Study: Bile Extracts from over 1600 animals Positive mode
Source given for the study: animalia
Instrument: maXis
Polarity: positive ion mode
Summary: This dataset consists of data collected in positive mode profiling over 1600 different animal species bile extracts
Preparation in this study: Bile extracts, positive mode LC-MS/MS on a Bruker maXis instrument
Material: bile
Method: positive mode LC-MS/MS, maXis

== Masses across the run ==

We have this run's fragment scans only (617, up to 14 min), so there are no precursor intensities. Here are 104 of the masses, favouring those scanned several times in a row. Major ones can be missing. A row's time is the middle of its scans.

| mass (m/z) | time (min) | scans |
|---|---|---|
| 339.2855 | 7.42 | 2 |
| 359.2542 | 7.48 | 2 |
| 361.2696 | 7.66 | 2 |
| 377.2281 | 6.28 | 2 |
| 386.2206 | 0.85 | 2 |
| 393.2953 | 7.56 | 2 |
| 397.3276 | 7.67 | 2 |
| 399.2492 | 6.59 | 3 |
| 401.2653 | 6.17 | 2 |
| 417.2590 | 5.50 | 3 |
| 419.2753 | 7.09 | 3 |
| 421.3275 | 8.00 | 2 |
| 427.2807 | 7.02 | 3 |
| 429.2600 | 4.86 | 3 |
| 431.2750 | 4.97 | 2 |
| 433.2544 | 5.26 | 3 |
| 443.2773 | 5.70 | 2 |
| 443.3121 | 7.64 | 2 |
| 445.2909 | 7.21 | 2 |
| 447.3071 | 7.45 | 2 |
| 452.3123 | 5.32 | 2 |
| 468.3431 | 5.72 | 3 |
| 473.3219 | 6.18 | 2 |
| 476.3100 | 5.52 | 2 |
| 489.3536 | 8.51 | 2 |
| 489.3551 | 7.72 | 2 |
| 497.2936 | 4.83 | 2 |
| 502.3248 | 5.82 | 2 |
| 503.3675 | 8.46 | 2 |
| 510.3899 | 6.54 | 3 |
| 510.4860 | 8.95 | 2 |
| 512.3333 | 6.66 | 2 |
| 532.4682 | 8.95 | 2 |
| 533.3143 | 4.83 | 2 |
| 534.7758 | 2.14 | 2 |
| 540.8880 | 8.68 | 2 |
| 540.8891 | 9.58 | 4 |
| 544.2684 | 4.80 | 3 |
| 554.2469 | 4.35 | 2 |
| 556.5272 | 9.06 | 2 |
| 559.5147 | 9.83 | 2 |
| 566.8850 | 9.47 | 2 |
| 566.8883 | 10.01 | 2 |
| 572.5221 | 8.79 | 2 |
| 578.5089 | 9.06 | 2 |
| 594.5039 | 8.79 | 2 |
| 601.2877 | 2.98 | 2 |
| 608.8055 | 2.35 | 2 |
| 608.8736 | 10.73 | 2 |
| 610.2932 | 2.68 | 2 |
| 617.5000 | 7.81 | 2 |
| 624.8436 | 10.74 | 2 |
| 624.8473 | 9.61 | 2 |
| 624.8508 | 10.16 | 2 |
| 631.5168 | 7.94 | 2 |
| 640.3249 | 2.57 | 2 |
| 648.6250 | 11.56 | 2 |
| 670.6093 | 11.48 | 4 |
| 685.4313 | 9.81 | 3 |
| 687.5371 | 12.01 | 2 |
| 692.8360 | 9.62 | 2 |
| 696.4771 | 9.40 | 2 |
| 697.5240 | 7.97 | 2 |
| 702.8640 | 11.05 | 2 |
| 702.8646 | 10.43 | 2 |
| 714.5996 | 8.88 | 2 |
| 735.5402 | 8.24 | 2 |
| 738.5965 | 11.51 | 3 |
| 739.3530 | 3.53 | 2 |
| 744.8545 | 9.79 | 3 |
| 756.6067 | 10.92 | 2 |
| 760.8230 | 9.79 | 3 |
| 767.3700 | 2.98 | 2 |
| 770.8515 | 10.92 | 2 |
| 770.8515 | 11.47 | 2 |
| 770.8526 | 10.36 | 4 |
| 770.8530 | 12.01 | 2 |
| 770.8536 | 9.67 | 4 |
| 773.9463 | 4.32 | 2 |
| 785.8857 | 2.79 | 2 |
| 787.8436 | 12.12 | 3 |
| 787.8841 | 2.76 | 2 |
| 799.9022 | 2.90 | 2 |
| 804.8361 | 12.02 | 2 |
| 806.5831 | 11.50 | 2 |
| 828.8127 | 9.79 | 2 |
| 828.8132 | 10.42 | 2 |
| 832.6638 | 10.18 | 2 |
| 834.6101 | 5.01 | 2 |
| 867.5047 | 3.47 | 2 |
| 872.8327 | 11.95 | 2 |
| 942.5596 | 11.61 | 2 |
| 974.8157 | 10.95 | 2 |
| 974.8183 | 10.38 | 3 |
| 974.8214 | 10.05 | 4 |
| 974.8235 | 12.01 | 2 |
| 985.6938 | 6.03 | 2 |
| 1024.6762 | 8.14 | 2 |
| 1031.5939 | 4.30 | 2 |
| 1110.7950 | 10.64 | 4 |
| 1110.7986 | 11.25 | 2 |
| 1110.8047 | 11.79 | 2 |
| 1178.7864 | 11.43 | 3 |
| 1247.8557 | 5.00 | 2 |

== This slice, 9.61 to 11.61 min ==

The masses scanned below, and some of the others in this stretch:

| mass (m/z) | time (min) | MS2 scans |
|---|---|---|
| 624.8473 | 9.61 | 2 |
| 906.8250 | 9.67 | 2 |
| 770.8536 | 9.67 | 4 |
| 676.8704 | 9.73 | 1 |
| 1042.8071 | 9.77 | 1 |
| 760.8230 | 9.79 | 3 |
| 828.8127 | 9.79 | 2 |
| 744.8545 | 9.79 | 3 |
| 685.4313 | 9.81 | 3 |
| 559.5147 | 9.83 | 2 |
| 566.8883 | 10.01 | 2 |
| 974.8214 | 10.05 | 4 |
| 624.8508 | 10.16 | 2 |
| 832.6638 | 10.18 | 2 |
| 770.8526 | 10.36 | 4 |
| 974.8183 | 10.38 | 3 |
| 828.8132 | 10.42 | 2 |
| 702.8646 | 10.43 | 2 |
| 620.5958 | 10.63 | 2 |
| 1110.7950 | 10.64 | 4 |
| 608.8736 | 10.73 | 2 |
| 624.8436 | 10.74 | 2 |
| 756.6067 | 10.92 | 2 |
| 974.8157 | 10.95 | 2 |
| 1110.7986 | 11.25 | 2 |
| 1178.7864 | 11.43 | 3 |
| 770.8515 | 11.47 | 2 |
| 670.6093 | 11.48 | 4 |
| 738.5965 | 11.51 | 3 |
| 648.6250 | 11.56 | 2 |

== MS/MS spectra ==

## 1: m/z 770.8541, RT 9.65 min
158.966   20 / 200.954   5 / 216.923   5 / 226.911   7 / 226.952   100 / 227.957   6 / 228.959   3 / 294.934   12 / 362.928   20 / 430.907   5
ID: Reads as salt cluster ion. A better scan would help confirm this. Confidence 0.88.

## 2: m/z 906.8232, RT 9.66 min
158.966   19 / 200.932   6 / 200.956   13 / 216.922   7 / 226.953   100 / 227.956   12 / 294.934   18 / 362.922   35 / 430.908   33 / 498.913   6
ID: Reads as salt cluster ion. Confidence 0.90.

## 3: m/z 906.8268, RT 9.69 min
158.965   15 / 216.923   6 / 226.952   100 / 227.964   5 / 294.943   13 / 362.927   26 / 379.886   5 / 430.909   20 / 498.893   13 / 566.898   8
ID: Reads as salt cluster ion. Confidence 0.90.

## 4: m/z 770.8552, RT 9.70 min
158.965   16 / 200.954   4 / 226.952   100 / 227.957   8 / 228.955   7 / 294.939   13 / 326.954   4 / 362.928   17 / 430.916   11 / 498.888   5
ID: Reads as salt cluster ion. Confidence 0.90.

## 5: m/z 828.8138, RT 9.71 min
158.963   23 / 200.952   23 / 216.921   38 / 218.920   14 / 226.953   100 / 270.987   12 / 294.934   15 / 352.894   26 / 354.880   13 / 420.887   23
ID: Probably not a sample metabolite as such: salt cluster ion, C11H11O22ClNa13+. A better scan would help confirm this. Confidence 0.61.

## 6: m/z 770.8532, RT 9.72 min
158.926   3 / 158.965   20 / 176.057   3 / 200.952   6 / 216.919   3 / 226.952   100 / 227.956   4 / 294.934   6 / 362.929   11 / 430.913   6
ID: Reads as salt cluster ion. Confidence 0.90.

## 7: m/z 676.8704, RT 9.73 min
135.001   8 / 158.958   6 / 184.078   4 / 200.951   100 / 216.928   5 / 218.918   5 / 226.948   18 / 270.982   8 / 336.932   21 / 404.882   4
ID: Reads as inorganic or metal-containing ion. Confidence 0.80.

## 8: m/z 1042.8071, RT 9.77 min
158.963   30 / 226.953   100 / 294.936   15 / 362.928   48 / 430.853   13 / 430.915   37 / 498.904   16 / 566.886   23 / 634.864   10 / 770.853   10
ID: Reads as salt cluster ion. Confidence 0.94.

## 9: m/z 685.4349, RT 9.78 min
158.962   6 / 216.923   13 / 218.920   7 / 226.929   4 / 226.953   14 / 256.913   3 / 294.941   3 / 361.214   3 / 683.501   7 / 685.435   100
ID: The ion is C42H63NaO4P+. Another ion of the same compound would help confirm this.

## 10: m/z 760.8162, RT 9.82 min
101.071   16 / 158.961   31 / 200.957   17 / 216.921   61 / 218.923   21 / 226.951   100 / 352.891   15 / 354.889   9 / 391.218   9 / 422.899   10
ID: Probably not a sample metabolite as such: salt cluster ion, C10H10O20ClNa12+. Confidence 0.53.

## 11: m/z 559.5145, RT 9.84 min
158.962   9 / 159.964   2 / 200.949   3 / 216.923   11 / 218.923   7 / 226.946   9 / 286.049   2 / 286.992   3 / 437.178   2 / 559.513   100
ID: Reads as inorganic or metal-containing ion. Confidence 0.80.

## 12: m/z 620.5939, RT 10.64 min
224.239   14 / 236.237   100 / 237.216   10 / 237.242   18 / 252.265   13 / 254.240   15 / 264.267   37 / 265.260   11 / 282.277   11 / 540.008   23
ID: Lipid: Cer 40:2;O2 (C40H77NO3, [M+H]+).
Peak formulas, by exact mass:
224.239 C15H30N+
236.237 C16H30N+
264.267 C18H34N+
282.277 C18H36NO+

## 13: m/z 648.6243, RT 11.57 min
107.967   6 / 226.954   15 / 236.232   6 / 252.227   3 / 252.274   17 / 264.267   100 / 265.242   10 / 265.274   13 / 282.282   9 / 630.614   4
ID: Cer 18:1;O2/24:1, C42H81NO3, [M+H]+; ceramide by its class-specific fragments. Double-bond positions are not determined.
Peak formulas, by exact mass:
264.267 C18H34N+
282.282 C18H36NO+

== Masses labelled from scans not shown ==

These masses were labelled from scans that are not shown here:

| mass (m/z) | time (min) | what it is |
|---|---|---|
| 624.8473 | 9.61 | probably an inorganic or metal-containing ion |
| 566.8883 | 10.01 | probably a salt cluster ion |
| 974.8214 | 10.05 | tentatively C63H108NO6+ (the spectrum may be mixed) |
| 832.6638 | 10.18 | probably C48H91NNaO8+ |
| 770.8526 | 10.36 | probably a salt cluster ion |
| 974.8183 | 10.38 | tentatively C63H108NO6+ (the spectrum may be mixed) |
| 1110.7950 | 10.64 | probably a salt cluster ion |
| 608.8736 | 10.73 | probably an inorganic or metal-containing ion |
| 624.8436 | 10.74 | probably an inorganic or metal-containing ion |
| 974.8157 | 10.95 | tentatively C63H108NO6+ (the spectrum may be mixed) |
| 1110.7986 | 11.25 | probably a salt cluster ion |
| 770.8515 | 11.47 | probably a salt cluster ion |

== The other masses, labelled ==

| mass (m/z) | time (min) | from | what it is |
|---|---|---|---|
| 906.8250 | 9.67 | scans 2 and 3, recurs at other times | probably a salt cluster ion (perhaps background, or a peak's tail) |
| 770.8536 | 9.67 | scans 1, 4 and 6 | probably a salt cluster ion |
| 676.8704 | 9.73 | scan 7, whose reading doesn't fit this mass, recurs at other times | unknown (perhaps background, or a peak's tail) |
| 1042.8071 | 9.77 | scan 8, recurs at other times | probably a salt cluster ion (perhaps background, or a peak's tail) |
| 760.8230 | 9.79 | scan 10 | probably a salt cluster ion |
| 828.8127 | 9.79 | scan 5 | probably a salt cluster ion |
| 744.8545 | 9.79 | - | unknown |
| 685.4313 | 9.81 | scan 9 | probably C42H63NaO4P+ |
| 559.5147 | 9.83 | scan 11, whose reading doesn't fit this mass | unknown |
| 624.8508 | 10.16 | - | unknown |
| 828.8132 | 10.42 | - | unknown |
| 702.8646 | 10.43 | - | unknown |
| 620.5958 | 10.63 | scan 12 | Cer 40:2;O2, C40H77NO3 [M+H]+ |
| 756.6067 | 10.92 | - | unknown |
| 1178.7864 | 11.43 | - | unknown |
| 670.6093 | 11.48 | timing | probably [M+Na]+ of the molecule that gives 648.6250 (Cer 18:1;O2/24:1) |
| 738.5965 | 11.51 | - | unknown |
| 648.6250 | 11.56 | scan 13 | Cer 18:1;O2/24:1, C42H81NO3 [M+H]+ |

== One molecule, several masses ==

- At 11.56 min, 2 masses probably come from one molecule, Cer 18:1;O2/24:1 (C42H81NO3): 648.6250 [M+H]+ and 670.6093 [M+Na]+.